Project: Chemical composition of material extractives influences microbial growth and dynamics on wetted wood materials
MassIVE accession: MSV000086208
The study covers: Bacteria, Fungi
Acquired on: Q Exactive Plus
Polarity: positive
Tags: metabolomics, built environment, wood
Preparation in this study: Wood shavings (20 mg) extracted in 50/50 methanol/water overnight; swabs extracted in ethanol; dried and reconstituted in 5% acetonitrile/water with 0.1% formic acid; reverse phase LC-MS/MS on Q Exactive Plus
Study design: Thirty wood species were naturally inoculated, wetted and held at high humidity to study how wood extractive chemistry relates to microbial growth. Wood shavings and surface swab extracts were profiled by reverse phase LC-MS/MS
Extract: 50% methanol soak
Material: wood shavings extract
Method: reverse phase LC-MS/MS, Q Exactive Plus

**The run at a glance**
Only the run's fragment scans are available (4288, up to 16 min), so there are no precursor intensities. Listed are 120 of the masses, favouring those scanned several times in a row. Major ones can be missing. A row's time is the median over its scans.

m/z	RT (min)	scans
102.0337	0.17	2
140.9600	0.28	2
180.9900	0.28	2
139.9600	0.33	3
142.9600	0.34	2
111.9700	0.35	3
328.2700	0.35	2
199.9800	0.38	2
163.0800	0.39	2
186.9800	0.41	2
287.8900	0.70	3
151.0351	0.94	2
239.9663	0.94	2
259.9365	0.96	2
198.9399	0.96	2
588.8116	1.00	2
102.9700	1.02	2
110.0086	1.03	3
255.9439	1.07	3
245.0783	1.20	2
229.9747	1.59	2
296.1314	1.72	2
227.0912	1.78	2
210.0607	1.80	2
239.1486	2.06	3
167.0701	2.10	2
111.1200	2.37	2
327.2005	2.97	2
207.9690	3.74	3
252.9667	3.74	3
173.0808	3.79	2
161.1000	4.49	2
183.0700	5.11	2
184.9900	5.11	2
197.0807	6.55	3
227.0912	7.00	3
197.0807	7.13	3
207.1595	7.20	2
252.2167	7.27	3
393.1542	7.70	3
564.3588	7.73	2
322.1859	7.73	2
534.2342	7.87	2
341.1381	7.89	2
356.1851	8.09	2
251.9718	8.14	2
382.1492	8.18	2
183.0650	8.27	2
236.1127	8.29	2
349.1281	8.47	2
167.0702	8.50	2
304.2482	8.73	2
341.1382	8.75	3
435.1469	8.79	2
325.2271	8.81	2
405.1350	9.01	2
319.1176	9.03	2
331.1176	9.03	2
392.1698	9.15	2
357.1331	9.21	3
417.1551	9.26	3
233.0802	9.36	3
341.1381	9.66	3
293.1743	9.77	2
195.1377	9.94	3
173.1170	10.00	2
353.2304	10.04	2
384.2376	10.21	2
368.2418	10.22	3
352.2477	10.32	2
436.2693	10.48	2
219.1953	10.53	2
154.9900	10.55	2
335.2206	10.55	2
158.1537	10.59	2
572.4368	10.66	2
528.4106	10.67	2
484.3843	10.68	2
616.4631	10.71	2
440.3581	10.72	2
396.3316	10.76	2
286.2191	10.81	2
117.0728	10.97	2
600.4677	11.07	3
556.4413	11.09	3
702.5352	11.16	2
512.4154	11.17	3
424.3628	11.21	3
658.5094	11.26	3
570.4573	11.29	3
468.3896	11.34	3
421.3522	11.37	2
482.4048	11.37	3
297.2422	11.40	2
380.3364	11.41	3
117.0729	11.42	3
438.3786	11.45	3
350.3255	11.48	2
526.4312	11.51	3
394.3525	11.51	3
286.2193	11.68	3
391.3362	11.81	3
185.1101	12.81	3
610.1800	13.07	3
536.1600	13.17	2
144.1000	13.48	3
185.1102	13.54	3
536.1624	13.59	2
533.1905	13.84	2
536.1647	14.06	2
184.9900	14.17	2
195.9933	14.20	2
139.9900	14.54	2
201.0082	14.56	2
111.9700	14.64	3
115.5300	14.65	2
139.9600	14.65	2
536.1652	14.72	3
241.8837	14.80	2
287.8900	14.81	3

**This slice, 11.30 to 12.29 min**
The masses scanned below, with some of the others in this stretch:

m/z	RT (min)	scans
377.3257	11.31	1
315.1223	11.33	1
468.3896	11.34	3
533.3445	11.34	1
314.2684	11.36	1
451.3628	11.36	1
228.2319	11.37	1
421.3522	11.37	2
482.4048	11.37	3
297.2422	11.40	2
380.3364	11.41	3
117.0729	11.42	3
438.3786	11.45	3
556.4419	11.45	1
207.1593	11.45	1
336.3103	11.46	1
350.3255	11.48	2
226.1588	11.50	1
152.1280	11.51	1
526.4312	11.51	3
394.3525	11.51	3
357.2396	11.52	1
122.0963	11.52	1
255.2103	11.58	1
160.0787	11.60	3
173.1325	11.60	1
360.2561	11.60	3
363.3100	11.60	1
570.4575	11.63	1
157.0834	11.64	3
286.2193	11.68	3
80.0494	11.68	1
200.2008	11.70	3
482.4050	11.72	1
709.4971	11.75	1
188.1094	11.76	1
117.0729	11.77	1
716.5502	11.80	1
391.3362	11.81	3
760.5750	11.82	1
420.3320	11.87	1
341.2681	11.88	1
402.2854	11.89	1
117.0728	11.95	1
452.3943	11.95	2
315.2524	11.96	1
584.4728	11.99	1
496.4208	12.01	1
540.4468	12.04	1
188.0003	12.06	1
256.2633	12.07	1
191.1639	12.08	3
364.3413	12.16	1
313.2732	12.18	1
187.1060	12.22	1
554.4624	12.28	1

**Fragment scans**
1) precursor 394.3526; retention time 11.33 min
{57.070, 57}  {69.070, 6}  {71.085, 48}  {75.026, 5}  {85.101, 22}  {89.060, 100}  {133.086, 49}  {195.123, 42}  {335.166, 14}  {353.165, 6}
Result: C21H48NO5+; most likely C21H44O5 as [M+NH4]+. No structure assigned. Estimated probability 0.96. Likely class: Organooxygen compounds.
Peak formulas, by exact mass: m/z 57.070 C4H9+; m/z 69.070 C5H9+; m/z 71.085 C5H11+; m/z 85.101 C6H13+; m/z 195.123 C8H19O5+

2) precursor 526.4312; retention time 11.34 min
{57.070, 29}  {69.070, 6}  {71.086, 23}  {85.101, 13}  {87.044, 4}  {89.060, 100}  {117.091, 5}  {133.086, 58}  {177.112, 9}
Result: [M+NH4]+ of C27H56O8; a weak lead is CCCCCCCCCCCCCOCCOCCOCCOCCOCCOCCOCCO or something close to it. Estimated probability 0.69. Likely class: Organooxygen compounds.
Peak formulas, by exact mass: m/z 57.070 C4H9+; m/z 69.070 C5H9+; m/z 71.086 C5H11+; m/z 85.101 C6H13+; m/z 87.044 C4H7O2+; m/z 117.091 C6H13O2+

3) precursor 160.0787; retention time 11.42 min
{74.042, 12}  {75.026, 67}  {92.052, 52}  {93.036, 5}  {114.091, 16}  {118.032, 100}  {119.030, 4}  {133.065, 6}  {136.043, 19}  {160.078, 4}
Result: Best ion formula, uncertain: C7H14NOS+. Estimated probability 0.57.
Peak formulas, by exact mass: m/z 75.026 C3H7S+; m/z 92.052 C3H10NS+; m/z 93.036 C3H9OS+; m/z 114.091 C6H12NO+; m/z 118.032 C4H8NOS+; m/z 160.078 precursor

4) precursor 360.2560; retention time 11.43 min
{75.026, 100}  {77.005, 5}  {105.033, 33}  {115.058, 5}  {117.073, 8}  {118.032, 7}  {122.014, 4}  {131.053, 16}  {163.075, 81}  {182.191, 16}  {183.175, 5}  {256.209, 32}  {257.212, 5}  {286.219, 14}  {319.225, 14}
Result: Tentative formulas, best first: C19H38NO3S+ 0.80. The first would be C19H37NO3S as [M+H]+. If C19H38NO3S+: assigned ions: 286.219 C16H32NOS+, 256.209 C15H30NS+, 183.175 C12H23O+, 182.191 C12H24N+, 163.075 C10H11O2+, 131.053 C6H11OS+, 118.032 C4H8NOS+, 117.073 C6H13S+, 115.058 C6H11S+, 105.033 C7H5O+, 77.005 C2H5OS+, 75.026 C3H7S+. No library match.

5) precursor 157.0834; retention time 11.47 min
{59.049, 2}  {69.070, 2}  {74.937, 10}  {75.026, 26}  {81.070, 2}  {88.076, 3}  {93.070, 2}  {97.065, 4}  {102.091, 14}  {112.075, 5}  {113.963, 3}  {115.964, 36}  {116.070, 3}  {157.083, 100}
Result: By mass alone: 116.070 C5H10NO2+, 88.076 C4H10NO+, 59.049 C3H7O+. No formula scored well. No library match.

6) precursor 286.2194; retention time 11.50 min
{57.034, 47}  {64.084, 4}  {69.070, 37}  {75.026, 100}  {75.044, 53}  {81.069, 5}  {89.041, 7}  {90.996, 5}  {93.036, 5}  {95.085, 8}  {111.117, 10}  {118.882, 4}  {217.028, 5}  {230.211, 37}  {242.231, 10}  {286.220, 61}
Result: By mass alone: 111.117 C8H15+, 95.085 C7H11+, 75.044 C3H7O2+, 69.070 C5H9+, 57.034 C3H5O+. No formula scored well. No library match.

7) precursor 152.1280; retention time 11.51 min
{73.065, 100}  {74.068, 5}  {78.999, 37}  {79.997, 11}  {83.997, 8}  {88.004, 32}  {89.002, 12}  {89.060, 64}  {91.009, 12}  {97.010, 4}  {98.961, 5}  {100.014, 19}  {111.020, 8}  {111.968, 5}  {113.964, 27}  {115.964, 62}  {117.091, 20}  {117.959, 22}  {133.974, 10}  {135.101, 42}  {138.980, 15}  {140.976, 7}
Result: [M+NH4]+ of C6H14O3; best candidate, uncertain: 2-(2-Ethoxyethoxy)ethanol, CCOCCOCCO. Much of the strong signal is not assigned to this ion.

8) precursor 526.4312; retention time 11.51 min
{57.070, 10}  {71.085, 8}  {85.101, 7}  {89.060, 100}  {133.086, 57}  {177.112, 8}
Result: [M+NH4]+ of C27H56O8; a weak lead is CCCCCCCCCCCCCOCCOCCOCCOCCOCCOCCOCCO or something close to it. Estimated probability 0.70. Likely class: Organooxygen compounds.
Peak formulas, by exact mass: m/z 57.070 C4H9+; m/z 71.085 C5H11+; m/z 85.101 C6H13+

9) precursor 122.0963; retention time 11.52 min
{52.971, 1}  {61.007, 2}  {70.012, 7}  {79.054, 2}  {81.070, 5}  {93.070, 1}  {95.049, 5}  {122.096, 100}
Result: The ion is C8H12N+. May be an in-source fragment.

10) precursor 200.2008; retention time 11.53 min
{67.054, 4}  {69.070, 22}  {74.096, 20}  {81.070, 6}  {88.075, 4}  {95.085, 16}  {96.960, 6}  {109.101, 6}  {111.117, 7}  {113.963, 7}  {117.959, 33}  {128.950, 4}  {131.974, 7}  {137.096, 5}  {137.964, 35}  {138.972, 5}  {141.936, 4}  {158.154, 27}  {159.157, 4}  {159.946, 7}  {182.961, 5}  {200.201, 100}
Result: C12H26NO+; most likely C12H25NO as [M+H]+. No structure assigned.

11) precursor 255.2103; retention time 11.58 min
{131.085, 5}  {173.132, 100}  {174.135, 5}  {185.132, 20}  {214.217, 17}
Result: The ion is C19H27+. Estimated probability 1.00.
Peak formulas, by exact mass: m/z 131.085 C10H11+; m/z 173.132 C13H17+; m/z 185.132 C14H17+

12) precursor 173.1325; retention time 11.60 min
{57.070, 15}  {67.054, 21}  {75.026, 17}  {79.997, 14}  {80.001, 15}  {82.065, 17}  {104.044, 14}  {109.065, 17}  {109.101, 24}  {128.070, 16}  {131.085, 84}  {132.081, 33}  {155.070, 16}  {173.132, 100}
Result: Best ion formula, uncertain: C13H17+.

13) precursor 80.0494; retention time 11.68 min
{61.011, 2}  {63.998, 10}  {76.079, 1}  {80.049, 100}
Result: Best ion formula, uncertain: C5H6N+.

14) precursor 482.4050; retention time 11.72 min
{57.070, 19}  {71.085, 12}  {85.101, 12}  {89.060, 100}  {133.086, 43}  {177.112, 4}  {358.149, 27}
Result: C25H56NO7+; most likely C25H52O7 as [M+NH4]+. No structure assigned. Estimated probability 0.95. Likely class: Organooxygen compounds.
Peak formulas, by exact mass: m/z 57.070 C4H9+; m/z 71.085 C5H11+; m/z 85.101 C6H13+

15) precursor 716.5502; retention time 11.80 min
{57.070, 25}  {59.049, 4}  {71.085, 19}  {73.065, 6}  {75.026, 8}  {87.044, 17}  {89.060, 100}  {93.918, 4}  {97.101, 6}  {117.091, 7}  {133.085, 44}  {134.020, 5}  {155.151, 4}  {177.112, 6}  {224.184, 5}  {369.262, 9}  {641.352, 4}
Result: [M+NH4]+ of C36H74O12; a weak lead is CCCCCCCCCCCCCCOCCOCCOCCOCCOCCOCCOCCOCCOCCOCCOCCO or something close to it. Estimated probability 0.55. Likely class: Organooxygen compounds.
Peak formulas, by exact mass: m/z 57.070 C4H9+; m/z 59.049 C3H7O+; m/z 71.085 C5H11+; m/z 73.065 C4H9O+; m/z 87.044 C4H7O2+; m/z 89.060 C4H9O2+; m/z 97.101 C7H13+; m/z 117.091 C6H13O2+; m/z 133.085 C6H13O3+; m/z 177.112 C8H17O4+; m/z 369.262 C21H37O5+

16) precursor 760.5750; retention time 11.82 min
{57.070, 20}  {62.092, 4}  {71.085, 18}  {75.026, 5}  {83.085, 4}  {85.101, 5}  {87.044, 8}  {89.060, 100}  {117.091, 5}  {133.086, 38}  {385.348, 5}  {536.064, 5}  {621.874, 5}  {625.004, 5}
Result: C38H82NO13+; most likely C38H78O13 as [M+NH4]+. No structure assigned. Estimated probability 0.75.
Peak formulas, by exact mass: m/z 57.070 C4H9+; m/z 71.085 C5H11+; m/z 83.085 C6H11+; m/z 85.101 C6H13+; m/z 87.044 C4H7O2+; m/z 89.060 C4H9O2+; m/z 117.091 C6H13O2+; m/z 133.086 C6H13O3+; m/z 385.348 C27H45O+

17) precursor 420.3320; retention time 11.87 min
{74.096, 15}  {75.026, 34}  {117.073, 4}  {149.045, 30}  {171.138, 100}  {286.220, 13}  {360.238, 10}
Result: C22H46NO6+; most likely C22H42O6 as [M+NH4]+. No structure assigned. Estimated probability 0.92.
Peak formulas, by exact mass: m/z 149.045 C5H9O5+; m/z 171.138 C10H19O2+
Ranked candidates for C22H42O6 [M+NH4]+: Triethylene glycol bis(2-ethylhexanoate), CCCCC(CC)C(=O)OCCOCCOCCOC(=O)C(CC)CCCC 0.22; 2-[2-(2-octanoyloxyethoxy)ethoxy]ethyl octanoate, CCCCCCCC(=O)OCCOCCOCCOC(=O)CCCCCCC 0.04; not listed 0.74

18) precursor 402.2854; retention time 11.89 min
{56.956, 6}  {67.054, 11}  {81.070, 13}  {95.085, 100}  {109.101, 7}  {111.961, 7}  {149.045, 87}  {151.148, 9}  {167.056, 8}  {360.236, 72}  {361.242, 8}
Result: By mass alone: 151.148 C11H19+, 109.101 C8H13+, 95.085 C7H11+, 81.070 C6H9+, 67.054 C5H7+. No formula scored well. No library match.

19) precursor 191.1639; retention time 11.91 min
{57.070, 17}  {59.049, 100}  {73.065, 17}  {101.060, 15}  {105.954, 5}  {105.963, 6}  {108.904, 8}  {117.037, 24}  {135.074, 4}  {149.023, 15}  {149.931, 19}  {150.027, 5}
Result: C10H23O3+; most likely C10H22O3 as [M+H]+. No structure assigned. Estimated probability 0.97. Likely class: Organooxygen compounds.
Peak formulas, by exact mass: m/z 57.070 C4H9+; m/z 59.049 C3H7O+; m/z 73.065 C4H9O+; m/z 101.060 C5H9O2+
Ranked candidates for C10H22O3 [M+H]+: 1-(1-butoxypropan-2-yloxy)propan-2-ol, CCCCOCC(C)OCC(C)O 0.17; 3-(3-butoxypropoxy)propan-1-ol, CCCCOCCCOCCCO (in silico) 0.03; not listed 0.80

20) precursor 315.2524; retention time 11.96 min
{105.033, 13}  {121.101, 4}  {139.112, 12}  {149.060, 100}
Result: Best ion formula, uncertain: C18H35O4+. This spectrum alone may not be enough to confirm it.

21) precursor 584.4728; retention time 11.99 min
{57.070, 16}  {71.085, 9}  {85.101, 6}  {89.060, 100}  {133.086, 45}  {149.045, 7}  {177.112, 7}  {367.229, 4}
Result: [M+NH4]+ of C30H62O9; a weak lead is CCCCCCCCCCCCCCOCCOCCOCCOCCOCCOCCOCCOCCO or something close to it. Estimated probability 0.59.
Peak formulas, by exact mass: m/z 57.070 C4H9+; m/z 71.085 C5H11+; m/z 85.101 C6H13+; m/z 89.060 C4H9O2+; m/z 133.086 C6H13O3+; m/z 149.045 C5H9O5+; m/z 177.112 C8H17O4+

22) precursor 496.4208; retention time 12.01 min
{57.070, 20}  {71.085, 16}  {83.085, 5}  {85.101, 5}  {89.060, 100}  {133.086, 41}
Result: [M+NH4]+ of C26H54O7; a weak lead is 3,6,9,12,15,18-Hexaoxadotriacontan-1-ol, CCCCCCCCCCCCCCOCCOCCOCCOCCOCCOCCO or something close to it. Estimated probability 0.57. Likely class: Organooxygen compounds.
Peak formulas, by exact mass: m/z 57.070 C4H9+; m/z 71.085 C5H11+; m/z 83.085 C6H11+; m/z 85.101 C6H13+

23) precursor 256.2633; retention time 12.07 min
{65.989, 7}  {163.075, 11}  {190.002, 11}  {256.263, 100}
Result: Best ion formula, uncertain: C16H34NO+.

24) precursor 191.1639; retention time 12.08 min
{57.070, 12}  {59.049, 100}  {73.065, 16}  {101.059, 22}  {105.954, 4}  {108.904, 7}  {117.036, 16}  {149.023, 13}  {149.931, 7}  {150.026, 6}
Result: C10H23O3+; most likely C10H22O3 as [M+H]+. No structure assigned. Estimated probability 0.97. Likely class: Organooxygen compounds.
Peak formulas, by exact mass: m/z 57.070 C4H9+; m/z 59.049 C3H7O+; m/z 73.065 C4H9O+; m/z 101.059 C5H9O2+
Ranked candidates for C10H22O3 [M+H]+: 1-(1-butoxypropan-2-yloxy)propan-2-ol, CCCCOCC(C)OCC(C)O 0.17; 3-(3-butoxypropoxy)propan-1-ol, CCCCOCCCOCCCO (in silico) 0.03; not listed 0.80

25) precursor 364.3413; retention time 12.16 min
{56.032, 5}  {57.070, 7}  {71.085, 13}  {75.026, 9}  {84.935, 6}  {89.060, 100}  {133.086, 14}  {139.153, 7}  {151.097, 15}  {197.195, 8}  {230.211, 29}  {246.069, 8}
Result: C20H46NO4+; most likely C20H42O4 as [M+NH4]+. No structure assigned. Estimated probability 0.75.
Peak formulas, by exact mass: m/z 57.070 C4H9+; m/z 71.085 C5H11+; m/z 151.097 C6H15O4+
Ranked candidates for C20H42O4 [M+NH4]+: 2-[2-(2-tetradecoxyethoxy)ethoxy]ethanol, CCCCCCCCCCCCCCOCCOCCOCCO 0.44; 1-[2-[2-(2-heptoxyethoxy)ethoxy]ethoxy]heptane, CCCCCCCOCCOCCOCCOCCCCCCC 0.10; not listed 0.46

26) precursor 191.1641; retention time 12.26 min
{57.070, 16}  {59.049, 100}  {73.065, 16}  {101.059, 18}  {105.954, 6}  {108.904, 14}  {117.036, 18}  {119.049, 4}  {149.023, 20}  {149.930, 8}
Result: C10H23O3+; most likely C10H22O3 as [M+H]+. No structure assigned. Estimated probability 0.96. Likely class: Organooxygen compounds.
Peak formulas, by exact mass: m/z 57.070 C4H9+; m/z 59.049 C3H7O+; m/z 73.065 C4H9O+; m/z 101.059 C5H9O2+
Ranked candidates for C10H22O3 [M+H]+: 1-(1-butoxypropan-2-yloxy)propan-2-ol, CCCCOCC(C)OCC(C)O 0.17; 3-(3-butoxypropoxy)propan-1-ol, CCCCOCCCOCCCO (in silico) 0.03; not listed 0.80

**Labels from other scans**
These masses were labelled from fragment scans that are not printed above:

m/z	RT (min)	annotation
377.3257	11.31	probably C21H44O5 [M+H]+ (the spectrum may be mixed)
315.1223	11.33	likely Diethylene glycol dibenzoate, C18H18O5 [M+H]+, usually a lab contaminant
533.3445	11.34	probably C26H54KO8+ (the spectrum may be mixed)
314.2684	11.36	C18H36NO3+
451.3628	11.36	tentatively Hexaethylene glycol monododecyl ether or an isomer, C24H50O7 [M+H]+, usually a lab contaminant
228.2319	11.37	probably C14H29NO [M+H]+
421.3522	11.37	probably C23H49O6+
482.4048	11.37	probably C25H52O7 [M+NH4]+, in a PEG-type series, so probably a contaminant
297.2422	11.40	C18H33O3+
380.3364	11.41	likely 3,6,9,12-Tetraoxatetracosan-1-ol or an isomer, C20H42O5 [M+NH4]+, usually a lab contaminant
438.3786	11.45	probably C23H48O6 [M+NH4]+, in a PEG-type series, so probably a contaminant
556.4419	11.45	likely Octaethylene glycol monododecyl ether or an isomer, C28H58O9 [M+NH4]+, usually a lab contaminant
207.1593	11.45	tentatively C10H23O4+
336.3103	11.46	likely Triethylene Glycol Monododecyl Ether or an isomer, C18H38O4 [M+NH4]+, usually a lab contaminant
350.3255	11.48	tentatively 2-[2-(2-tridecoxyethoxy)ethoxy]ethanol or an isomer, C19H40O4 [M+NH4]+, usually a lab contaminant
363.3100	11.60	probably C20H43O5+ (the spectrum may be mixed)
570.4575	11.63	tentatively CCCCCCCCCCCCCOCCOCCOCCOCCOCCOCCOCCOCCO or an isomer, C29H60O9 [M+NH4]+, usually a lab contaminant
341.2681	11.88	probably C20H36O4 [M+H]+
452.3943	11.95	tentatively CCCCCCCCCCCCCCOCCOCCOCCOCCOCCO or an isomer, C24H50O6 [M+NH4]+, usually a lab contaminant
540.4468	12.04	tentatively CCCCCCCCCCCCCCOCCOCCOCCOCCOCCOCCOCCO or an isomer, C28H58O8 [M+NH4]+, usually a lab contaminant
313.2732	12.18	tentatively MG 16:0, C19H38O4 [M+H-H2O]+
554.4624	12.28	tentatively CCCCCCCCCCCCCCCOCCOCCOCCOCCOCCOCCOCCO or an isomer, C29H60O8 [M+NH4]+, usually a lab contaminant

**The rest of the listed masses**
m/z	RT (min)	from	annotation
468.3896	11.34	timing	probably [M+NH4]+ of the molecule that gives 451.3628 (tentatively Hexaethylene glycol monododecyl ether or an isomer), usually a lab contaminant
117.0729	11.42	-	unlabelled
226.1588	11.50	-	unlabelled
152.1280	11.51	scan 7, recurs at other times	tentatively 2-(2-Ethoxyethoxy)ethanol, C6H14O3 [M+NH4]+ (the spectrum may be mixed), usually a lab contaminant (perhaps background, or a peak's tail)
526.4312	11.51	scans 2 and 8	tentatively CCCCCCCCCCCCCOCCOCCOCCOCCOCCOCCOCCO or an isomer, C27H56O8 [M+NH4]+, usually a lab contaminant
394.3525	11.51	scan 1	probably C21H44O5 [M+NH4]+, in a PEG-type series, so probably a contaminant
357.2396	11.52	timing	probably [M+K]+ of the molecule that gives 336.3103 (likely Triethylene Glycol Monododecyl Ether or an isomer), usually a lab contaminant
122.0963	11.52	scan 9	probably C8H12N+
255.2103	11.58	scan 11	C19H27+
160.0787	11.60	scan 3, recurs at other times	tentatively C7H14NOS+ (perhaps background, or a peak's tail)
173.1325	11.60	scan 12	tentatively C13H17+
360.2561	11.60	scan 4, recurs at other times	unlabelled (perhaps background, or a peak's tail)
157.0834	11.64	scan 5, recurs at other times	unlabelled (perhaps background, or a peak's tail)
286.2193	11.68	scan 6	unlabelled
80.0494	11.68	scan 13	tentatively C5H6N+
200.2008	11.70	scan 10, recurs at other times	probably C12H25NO [M+H]+ (perhaps background, or a peak's tail)
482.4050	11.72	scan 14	probably C25H52O7 [M+NH4]+, in a PEG-type series, so probably a contaminant
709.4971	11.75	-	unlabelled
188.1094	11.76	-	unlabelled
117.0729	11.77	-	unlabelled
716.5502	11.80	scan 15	tentatively CCCCCCCCCCCCCCOCCOCCOCCOCCOCCOCCOCCOCCOCCOCCOCCO or an isomer, C36H74O12 [M+NH4]+, usually a lab contaminant
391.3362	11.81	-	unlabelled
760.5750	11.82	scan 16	probably C38H78O13 [M+NH4]+
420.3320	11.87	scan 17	probably C22H42O6 [M+NH4]+
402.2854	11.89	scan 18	unlabelled
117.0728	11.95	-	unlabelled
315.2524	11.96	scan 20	tentatively C18H35O4+
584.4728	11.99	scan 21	tentatively CCCCCCCCCCCCCCOCCOCCOCCOCCOCCOCCOCCOCCO or an isomer, C30H62O9 [M+NH4]+, usually a lab contaminant
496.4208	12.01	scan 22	tentatively 3,6,9,12,15,18-Hexaoxadotriacontan-1-ol or an isomer, C26H54O7 [M+NH4]+, usually a lab contaminant
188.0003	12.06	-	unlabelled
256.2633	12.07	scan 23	tentatively C16H34NO+
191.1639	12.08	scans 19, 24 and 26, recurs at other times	probably C10H22O3 [M+H]+ (perhaps background, or a peak's tail)
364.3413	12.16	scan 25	probably C20H42O4 [M+NH4]+
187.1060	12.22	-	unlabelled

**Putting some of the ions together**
- At 11.36 min, 2 masses probably come from one molecule, tentatively Hexaethylene glycol monododecyl ether or an isomer (C24H50O7), usually a lab contaminant: 451.3628 [M+H]+ and 468.3896 [M+NH4]+.
- At 11.46 min, 2 masses probably come from one molecule, likely Triethylene Glycol Monododecyl Ether or an isomer (C18H38O4), usually a lab contaminant: 336.3103 [M+NH4]+ and 357.2396 [M+K]+.